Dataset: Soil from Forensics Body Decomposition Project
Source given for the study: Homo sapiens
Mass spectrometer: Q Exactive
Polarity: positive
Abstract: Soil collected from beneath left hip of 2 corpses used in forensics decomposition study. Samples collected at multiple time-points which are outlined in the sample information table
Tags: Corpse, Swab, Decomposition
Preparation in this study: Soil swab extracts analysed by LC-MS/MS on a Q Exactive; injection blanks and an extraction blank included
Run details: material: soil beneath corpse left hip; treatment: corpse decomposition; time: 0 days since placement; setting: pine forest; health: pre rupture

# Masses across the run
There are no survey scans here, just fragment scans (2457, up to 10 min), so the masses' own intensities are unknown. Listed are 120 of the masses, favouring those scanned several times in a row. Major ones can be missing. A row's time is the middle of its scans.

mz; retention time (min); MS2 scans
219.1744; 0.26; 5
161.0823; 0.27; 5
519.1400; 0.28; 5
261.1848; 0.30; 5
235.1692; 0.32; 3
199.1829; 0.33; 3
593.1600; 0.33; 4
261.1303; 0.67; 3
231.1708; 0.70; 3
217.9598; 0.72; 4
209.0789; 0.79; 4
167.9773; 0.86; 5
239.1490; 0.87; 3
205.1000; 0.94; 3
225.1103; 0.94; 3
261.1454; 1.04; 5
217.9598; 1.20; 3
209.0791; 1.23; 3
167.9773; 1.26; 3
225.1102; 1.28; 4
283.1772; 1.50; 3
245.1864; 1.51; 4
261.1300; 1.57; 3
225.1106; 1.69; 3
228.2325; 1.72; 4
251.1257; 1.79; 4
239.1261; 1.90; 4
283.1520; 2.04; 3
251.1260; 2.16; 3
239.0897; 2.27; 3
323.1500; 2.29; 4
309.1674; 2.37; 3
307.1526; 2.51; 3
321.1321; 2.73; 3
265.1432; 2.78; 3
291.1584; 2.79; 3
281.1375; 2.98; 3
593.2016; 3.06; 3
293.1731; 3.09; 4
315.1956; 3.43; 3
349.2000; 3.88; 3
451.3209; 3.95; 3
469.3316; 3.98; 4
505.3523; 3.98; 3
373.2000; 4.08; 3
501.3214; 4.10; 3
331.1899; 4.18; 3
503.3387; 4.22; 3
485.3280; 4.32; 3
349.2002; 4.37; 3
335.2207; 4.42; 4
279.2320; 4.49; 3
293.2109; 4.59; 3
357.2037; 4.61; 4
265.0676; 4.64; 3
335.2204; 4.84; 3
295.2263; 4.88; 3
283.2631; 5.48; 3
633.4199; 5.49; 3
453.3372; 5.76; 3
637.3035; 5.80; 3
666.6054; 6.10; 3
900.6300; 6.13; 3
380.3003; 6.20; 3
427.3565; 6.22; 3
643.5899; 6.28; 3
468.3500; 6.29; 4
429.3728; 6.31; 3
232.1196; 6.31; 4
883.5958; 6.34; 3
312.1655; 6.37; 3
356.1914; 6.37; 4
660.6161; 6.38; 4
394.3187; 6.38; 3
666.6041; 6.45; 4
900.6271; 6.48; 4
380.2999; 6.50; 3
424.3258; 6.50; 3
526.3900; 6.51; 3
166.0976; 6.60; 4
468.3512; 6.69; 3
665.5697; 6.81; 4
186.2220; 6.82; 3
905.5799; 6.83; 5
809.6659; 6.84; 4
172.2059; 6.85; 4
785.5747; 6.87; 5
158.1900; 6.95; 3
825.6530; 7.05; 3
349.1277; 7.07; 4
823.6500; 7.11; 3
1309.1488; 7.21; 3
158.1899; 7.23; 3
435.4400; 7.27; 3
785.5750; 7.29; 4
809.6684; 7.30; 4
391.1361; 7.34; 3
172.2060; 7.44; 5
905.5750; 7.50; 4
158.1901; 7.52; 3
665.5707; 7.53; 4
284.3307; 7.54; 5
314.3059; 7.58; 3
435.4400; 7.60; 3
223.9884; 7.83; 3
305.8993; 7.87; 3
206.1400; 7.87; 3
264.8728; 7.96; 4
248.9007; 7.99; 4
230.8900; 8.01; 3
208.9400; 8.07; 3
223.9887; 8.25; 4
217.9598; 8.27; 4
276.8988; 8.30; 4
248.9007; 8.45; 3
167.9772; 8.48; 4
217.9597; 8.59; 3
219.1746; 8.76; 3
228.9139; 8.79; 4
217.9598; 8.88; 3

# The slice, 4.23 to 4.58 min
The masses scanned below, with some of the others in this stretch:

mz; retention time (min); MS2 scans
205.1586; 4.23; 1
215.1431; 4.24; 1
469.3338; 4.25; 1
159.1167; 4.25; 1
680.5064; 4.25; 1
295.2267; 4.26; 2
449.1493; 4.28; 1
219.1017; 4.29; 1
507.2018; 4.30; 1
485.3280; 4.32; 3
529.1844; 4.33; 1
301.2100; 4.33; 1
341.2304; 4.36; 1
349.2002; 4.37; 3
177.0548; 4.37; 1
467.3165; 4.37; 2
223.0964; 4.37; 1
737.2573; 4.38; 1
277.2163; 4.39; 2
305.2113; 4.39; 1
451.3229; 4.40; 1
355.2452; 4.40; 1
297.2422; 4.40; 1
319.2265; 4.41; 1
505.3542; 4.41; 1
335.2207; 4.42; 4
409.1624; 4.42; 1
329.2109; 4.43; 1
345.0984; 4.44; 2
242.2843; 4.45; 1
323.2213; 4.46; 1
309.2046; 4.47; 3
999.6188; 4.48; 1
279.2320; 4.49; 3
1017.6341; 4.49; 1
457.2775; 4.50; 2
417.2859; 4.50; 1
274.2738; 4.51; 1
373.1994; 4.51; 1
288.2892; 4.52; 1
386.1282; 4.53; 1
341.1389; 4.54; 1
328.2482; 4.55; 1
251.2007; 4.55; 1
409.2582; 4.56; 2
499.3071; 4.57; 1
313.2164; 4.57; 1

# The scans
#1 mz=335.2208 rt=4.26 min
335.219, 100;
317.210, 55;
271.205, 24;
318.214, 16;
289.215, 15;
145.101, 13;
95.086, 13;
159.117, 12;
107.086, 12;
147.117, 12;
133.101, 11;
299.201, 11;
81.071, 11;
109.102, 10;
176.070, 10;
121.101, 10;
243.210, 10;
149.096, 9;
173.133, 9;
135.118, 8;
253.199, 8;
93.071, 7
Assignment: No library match. No confident formula. Precursor loses H2O to 317.210, 2 H2O to 299.201, CH2O2 to 289.215, CH2O2 + H2O to 271.205. Fragments with one fitting formula: 173.133 C13H17+, 159.117 C12H15+, 147.117 C11H15+, 145.101 C11H13+, 109.102 C8H13+, 107.086 C8H11+, 95.086 C7H11+, 81.071 C6H9+.

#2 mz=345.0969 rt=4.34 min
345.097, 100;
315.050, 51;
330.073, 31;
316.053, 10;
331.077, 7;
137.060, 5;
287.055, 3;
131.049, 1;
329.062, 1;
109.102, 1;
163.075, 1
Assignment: Likely Nevadensin, COc1ccc(-c2cc(=O)c3c(O)c(OC)c(O)c(OC)c3o2)cc1 (C18H16O7, [M+H]+). Class: Flavonoids.
Ranked candidates for C18H16O7 [M+H]+: Nevadensin, COc1ccc(-c2cc(=O)c3c(O)c(OC)c(O)c(OC)c3o2)cc1: 75%; something else: 25%
Peak formulas, by exact mass: m/z 137.060 C8H9O2+; m/z 287.055 C15H11O6+ (loss of C3H6O); m/z 315.050 C16H11O7+ (loss of C2H6); m/z 330.073 C17H14O7+•; m/z 345.097 C18H17O7+ (precursor)

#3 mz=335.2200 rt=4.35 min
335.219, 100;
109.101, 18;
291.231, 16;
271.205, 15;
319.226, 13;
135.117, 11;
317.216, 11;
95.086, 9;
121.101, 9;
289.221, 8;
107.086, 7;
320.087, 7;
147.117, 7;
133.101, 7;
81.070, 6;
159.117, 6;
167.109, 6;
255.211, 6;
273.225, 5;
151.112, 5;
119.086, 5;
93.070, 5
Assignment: Tentative composition C18H32NaO4+.
Peak formulas, by exact mass: m/z 81.070 C6H9+; m/z 93.070 C7H9+; m/z 95.086 C7H11+; m/z 107.086 C8H11+; m/z 109.101 C8H13+; m/z 119.086 C9H11+; m/z 135.117 C10H15+; m/z 147.117 C11H15+; m/z 151.112 C10H15O+; m/z 159.117 C12H15+; m/z 271.205 C17H28NaO+ (loss of CH2O2 + H2O); m/z 291.231 C17H32NaO2+ (loss of CO2); m/z 335.219 C18H32NaO4+ (precursor)

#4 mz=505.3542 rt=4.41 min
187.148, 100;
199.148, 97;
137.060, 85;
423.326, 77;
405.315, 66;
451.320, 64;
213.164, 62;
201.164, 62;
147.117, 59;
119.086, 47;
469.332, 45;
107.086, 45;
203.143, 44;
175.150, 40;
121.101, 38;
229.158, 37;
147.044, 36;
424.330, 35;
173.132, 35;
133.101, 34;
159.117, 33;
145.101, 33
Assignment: Ion C30H49O6+, likely [M+H]+ of C30H48O6; structure open. Class: Prenol lipids.
Ranked candidates for C30H48O6 [M+H]+: 1,2,3,19-Tetrahydroxyurs-12-en-28-oic acid, CC1CCC2(C(=O)O)CCC3(C)C(=CCC4C5(C)C(O)C(O)C(O)C(C)(C)C5CCC43C)C2C1(C)O: 22%; Myrianthic acid, CC1CCC2(C(=O)O)CCC3(C)C(=CCC4C5(C)CC(O)C(O)C(C)(CO)C5CCC43C)C2C1(C)O: 21%; Roxburic acid, CC1CCC2(C(=O)O)CCC3(C)C(=CCC4C5(C)CC(O)C(O)C(C)(C)C5CC(O)C43C)C2C1(C)O: 4%; something else: 53%
Peak formulas, by exact mass: m/z 107.086 C8H11+; m/z 119.086 C9H11+; m/z 137.060 C8H9O2+; m/z 145.101 C11H13+; m/z 147.044 C9H7O2+; m/z 147.117 C11H15+; m/z 159.117 C12H15+; m/z 173.132 C13H17+; m/z 187.148 C14H19+; m/z 199.148 C15H19+; m/z 201.164 C15H21+; m/z 203.143 C14H19O+; m/z 213.164 C16H21+; m/z 229.158 C16H21O+; m/z 405.315 C29H41O+; m/z 423.326 C29H43O2+; m/z 451.320 C30H43O3+ (loss of 3 H2O); m/z 469.332 C30H45O4+ (loss of 2 H2O)

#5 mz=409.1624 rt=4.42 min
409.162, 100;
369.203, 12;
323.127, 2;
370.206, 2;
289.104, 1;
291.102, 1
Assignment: The ion is C22H26NaO6+. This ion alone may not settle the call.

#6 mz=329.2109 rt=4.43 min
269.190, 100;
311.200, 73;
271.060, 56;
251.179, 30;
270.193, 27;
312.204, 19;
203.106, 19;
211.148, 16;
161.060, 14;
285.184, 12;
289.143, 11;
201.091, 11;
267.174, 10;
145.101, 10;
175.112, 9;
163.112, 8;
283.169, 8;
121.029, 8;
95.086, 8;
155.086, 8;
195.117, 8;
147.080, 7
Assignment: Ion C21H29O3+, likely [M+H]+ of C21H28O3; structure open.
Peak formulas, by exact mass: m/z 95.086 C7H11+; m/z 121.029 C7H5O2+; m/z 145.101 C11H13+; m/z 147.080 C10H11O+; m/z 155.086 C12H11+; m/z 161.060 C10H9O2+; m/z 163.112 C11H15O+; m/z 175.112 C12H15O+; m/z 195.117 C15H15+; m/z 201.091 C13H13O2+; m/z 203.106 C13H15O2+; m/z 211.148 C16H19+; m/z 251.179 C19H23+ (loss of C2H6O3); m/z 267.174 C19H23O+ (loss of C2H6O2); m/z 269.190 C19H25O+ (loss of C2H4O2); m/z 283.169 C19H23O2+ (loss of C2H6O); m/z 285.184 C19H25O2+ (loss of C2H4O); m/z 311.200 C21H27O2+ (loss of H2O)

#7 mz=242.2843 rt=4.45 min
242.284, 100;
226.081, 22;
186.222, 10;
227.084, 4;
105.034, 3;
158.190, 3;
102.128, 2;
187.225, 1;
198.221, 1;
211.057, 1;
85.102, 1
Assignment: The ion is C16H36N+.

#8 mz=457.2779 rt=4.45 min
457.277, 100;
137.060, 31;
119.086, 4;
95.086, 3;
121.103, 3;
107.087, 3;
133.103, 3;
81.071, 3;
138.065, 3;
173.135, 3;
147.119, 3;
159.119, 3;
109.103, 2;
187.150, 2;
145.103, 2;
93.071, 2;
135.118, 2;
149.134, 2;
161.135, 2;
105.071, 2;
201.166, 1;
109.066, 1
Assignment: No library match. No confident formula. Fragments with one fitting formula: 119.086 C9H11+, 95.086 C7H11+, 93.071 C7H9+.

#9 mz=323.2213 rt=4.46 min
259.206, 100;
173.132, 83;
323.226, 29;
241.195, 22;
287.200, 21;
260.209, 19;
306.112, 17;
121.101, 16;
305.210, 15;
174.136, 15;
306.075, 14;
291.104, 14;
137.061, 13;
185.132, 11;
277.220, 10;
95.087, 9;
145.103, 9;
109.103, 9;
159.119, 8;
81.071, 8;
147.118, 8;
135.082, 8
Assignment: Ion C19H31O4+, likely [M+H]+ of C19H30O4; structure open.
Peak formulas, by exact mass: m/z 81.071 C6H9+; m/z 95.087 C7H11+; m/z 173.132 C13H17+; m/z 241.195 C18H25+; m/z 259.206 C18H27O+ (loss of CH2O2 + H2O); m/z 287.200 C19H27O2+ (loss of 2 H2O); m/z 305.210 C19H29O3+ (loss of H2O); m/z 323.226 C19H31O4+ (precursor)

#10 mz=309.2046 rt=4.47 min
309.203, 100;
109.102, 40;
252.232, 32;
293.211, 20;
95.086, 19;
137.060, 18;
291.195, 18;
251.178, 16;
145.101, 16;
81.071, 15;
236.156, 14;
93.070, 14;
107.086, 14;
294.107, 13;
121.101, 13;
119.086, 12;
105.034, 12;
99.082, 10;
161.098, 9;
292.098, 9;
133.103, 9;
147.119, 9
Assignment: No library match. No confident formula. Precursor loses H2O to 291.195. Fragments with one fitting formula: 145.101 C11H13+, 119.086 C9H11+, 109.102 C8H13+, 107.086 C8H11+, 95.086 C7H11+, 93.070 C7H9+, 81.071 C6H9+.

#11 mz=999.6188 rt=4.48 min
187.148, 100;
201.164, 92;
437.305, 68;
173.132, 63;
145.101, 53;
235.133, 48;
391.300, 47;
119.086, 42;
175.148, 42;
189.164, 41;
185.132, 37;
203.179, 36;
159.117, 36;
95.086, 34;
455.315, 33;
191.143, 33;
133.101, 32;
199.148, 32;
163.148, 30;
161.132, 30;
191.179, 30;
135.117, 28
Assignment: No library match. No confident formula. Fragments with one fitting formula: 173.132 C13H17+, 163.148 C12H19+, 161.132 C12H17+, 159.117 C12H15+, 145.101 C11H13+, 135.117 C10H15+, 119.086 C9H11+, 95.086 C7H11+.

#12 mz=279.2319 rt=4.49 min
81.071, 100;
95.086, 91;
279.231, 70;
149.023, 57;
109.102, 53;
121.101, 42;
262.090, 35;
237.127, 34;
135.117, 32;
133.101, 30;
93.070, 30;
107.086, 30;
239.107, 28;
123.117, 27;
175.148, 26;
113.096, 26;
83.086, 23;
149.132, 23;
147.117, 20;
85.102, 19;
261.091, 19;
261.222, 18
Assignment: Probably FA 18:3, C18H30O2, as [M+H]+.
Peak formulas, by exact mass: m/z 81.071 C6H9+; m/z 83.086 C6H11+; m/z 85.102 C6H13+; m/z 93.070 C7H9+; m/z 95.086 C7H11+; m/z 107.086 C8H11+; m/z 109.102 C8H13+; m/z 113.096 C7H13O+; m/z 123.117 C9H15+; m/z 135.117 C10H15+; m/z 147.117 C11H15+; m/z 149.132 C11H17+; m/z 175.148 C13H19+; m/z 261.222 C18H29O+ (loss of H2O); m/z 279.231 C18H31O2+ (precursor)

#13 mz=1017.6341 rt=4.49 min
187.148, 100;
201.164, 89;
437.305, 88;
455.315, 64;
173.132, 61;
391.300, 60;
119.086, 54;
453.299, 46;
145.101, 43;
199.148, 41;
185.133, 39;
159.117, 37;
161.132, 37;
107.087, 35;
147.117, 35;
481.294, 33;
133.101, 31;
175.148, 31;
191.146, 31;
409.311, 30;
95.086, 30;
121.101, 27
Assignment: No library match. No confident formula. Fragments with one fitting formula: 173.132 C13H17+, 161.132 C12H17+, 159.117 C12H15+, 147.117 C11H15+, 145.101 C11H13+, 119.086 C9H11+, 95.086 C7H11+.

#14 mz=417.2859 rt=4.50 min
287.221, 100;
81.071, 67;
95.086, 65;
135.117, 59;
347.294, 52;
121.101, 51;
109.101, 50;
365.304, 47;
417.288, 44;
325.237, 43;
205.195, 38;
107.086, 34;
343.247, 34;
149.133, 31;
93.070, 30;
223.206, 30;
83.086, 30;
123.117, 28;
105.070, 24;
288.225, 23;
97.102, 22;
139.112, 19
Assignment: Tentative composition C22H41O7+.
Peak formulas, by exact mass: m/z 81.071 C6H9+; m/z 83.086 C6H11+; m/z 93.070 C7H9+; m/z 95.086 C7H11+; m/z 97.102 C7H13+; m/z 105.070 C8H9+; m/z 107.086 C8H11+; m/z 109.101 C8H13+; m/z 123.117 C9H15+; m/z 135.117 C10H15+; m/z 139.112 C9H15O+; m/z 149.133 C11H17+; m/z 205.195 C15H25+; m/z 223.206 C15H27O+; m/z 287.221 C16H31O4+; m/z 325.237 C19H33O4+ (loss of C3H8O3); m/z 343.247 C19H35O5+ (loss of C3H6O2); m/z 417.288 C22H41O7+ (precursor)

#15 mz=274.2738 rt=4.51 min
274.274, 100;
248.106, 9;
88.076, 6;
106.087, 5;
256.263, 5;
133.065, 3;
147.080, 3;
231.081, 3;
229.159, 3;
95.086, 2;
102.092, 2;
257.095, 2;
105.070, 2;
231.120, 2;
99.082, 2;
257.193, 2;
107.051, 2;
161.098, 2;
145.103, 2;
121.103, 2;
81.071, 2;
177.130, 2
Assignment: Tentative composition C16H36NO2+.

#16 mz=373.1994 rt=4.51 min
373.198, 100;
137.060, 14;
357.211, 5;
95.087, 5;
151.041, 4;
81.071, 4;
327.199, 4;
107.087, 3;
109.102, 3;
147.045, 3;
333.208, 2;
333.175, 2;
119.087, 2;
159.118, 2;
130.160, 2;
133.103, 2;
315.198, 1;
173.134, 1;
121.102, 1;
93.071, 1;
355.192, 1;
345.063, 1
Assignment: Tentative composition C20H30NaO5+. A better scan would help confirm this.

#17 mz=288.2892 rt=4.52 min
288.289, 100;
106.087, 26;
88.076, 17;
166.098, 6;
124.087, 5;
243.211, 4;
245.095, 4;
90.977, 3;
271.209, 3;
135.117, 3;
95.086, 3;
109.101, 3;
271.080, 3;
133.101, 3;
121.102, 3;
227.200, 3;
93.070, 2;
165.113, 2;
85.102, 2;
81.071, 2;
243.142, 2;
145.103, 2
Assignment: Tentative composition C17H38NO2+.
Peak formulas, by exact mass: m/z 81.071 C6H9+; m/z 85.102 C6H13+; m/z 88.076 C4H10NO+; m/z 93.070 C7H9+; m/z 95.086 C7H11+; m/z 106.087 C4H12NO2+; m/z 109.101 C8H13+; m/z 135.117 C10H15+; m/z 288.289 C17H38NO2+ (precursor)

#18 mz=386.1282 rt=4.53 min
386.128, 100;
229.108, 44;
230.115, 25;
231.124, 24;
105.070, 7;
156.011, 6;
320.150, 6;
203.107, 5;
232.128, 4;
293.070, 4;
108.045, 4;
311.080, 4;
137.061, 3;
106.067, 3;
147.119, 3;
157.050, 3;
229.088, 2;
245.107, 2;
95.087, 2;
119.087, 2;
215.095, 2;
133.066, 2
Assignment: Ion C18H20N5O3S+, likely [M+H]+ of C18H19N5O3S; structure open.
Peak formulas, by exact mass: m/z 105.070 C8H9+; m/z 108.045 C6H6NO+; m/z 156.011 C6H6NO2S+; m/z 157.050 C8H5N4+; m/z 203.107 C13H15O2+; m/z 215.095 C8H15N4OS+; m/z 229.108 C12H13N4O+; m/z 230.115 C12H14N4O+•; m/z 231.124 C12H15N4O+; m/z 293.070 C12H13N4O3S+ (loss of C6H7N); m/z 320.150 C18H18N5O+ (loss of H2O2S); m/z 386.128 C18H20N5O3S+ (precursor)

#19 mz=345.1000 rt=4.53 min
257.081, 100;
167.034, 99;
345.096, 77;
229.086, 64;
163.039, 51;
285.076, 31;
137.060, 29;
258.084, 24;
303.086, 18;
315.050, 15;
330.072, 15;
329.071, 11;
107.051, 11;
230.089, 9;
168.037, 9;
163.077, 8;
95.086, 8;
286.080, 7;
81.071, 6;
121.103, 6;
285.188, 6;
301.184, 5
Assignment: [M+H]+ of C18H16O7; best candidate, uncertain: COc1cc(O)c2c(c1)OC(c1ccc(O)cc1)C(OC(C)=O)C2=O. Class: Flavonoids.
Ranked candidates for C18H16O7 [M+H]+: COc1cc(O)c2c(c1)OC(c1ccc(O)cc1)C(OC(C)=O)C2=O: 52%; something else: 48%
Peak formulas, by exact mass: m/z 81.071 C6H9+; m/z 95.086 C7H11+; m/z 137.060 C8H9O2+; m/z 163.039 C9H7O3+; m/z 167.034 C8H7O4+; m/z 229.086 C14H13O3+; m/z 257.081 C15H13O4+ (loss of C3H4O3); m/z 285.076 C16H13O5+ (loss of C2H4O2); m/z 303.086 C16H15O6+ (loss of C2H2O); m/z 315.050 C16H11O7+ (loss of C2H6); m/z 330.072 C17H14O7+•; m/z 345.096 C18H17O7+ (precursor)

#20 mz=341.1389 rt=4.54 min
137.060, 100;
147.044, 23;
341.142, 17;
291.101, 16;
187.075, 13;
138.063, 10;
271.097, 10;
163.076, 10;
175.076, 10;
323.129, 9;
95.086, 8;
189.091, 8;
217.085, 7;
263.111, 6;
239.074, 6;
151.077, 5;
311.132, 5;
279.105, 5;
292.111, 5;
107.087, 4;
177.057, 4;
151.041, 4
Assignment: The ion is C20H21O5+.
Ranked candidates: pinoresinol, COc1cc(C2OCC3C(c4ccc(O)c(OC)c4)OCC23)ccc1O as [M+H-H2O]+: 23%; COc1cc(C2OCC3C(c4ccc5c(c4)CO5)OCC23)ccc1O as [M+H]+: 3%; something else: 74%
Peak formulas, by exact mass: m/z 95.086 C7H11+; m/z 107.087 C8H11+; m/z 137.060 C8H9O2+; m/z 147.044 C9H7O2+; m/z 163.076 C10H11O2+; m/z 175.076 C11H11O2+; m/z 187.075 C12H11O2+; m/z 189.091 C12H13O2+; m/z 217.085 C13H13O3+; m/z 271.097 C16H15O4+ (loss of C4H6O); m/z 291.101 C19H15O3+; m/z 323.129 C20H19O4+ (loss of H2O); m/z 341.142 C20H21O5+ (precursor)

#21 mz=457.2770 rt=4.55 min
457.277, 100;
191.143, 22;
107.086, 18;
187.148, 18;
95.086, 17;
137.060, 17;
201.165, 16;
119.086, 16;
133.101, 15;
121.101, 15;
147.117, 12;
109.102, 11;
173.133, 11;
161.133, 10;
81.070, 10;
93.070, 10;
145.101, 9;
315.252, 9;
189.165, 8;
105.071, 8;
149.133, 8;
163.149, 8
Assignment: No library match. Tentative formulas, best first: C24H41O8+ 0.20. Fragments with one fitting formula: 173.133 C13H17+, 163.149 C12H19+, 161.133 C12H17+, 149.133 C11H17+, 147.117 C11H15+, 145.101 C11H13+, 119.086 C9H11+, 109.102 C8H13+, 107.086 C8H11+, 105.071 C8H9+, 95.086 C7H11+, 93.070 C7H9+, 81.070 C6H9+.

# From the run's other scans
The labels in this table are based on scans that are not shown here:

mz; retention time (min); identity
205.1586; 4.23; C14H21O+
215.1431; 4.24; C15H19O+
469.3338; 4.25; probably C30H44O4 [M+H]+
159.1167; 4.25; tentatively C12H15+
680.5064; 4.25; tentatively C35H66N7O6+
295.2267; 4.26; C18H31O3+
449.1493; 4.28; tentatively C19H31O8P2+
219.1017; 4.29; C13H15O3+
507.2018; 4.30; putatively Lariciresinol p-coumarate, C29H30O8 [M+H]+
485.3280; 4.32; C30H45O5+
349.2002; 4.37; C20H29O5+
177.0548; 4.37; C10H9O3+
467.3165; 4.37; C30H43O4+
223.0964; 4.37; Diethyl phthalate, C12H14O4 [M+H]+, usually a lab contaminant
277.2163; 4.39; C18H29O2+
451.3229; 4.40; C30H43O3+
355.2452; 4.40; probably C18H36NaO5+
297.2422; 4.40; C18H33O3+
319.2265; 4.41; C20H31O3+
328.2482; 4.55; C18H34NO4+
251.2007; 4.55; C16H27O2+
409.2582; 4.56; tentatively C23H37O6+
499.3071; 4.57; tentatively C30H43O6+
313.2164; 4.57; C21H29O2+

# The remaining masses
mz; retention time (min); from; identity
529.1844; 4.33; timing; probably [M+Na]+ of the molecule that gives 507.2018 (putatively Lariciresinol p-coumarate)
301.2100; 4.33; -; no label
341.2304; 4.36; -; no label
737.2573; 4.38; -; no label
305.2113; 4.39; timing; probably [M+H-H2O]+ of the molecule that gives 323.2213 (C19H30O4)
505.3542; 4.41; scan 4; probably C30H48O6 [M+H]+
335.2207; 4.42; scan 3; tentatively C18H32NaO4+
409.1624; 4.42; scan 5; probably C22H26NaO6+
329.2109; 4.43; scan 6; probably C21H28O3 [M+H]+
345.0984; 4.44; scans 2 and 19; likely Nevadensin, C18H16O7 [M+H]+
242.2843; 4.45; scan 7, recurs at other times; probably C16H36N+ (perhaps background, or a peak's tail)
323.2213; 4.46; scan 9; probably C19H30O4 [M+H]+
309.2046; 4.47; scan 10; no label
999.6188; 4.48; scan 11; no label
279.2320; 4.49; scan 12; likely FA 18:3, C18H30O2 [M+H]+
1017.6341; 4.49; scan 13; no label
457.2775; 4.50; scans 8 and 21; no label
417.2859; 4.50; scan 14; tentatively C22H41O7+
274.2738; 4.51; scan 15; tentatively C16H36NO2+
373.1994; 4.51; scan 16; tentatively C20H30NaO5+
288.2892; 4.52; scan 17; tentatively C17H38NO2+
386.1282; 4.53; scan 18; probably C18H19N5O3S [M+H]+
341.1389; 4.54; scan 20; C20H21O5+

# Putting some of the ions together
- At 4.30 min, 2 masses probably come from one molecule, putatively Lariciresinol p-coumarate (C29H30O8): 507.2018 [M+H]+ and 529.1844 [M+Na]+.
- At 4.46 min, 2 masses probably come from one molecule, C19H30O4: 323.2213 [M+H]+ and 305.2113 [M+H-H2O]+.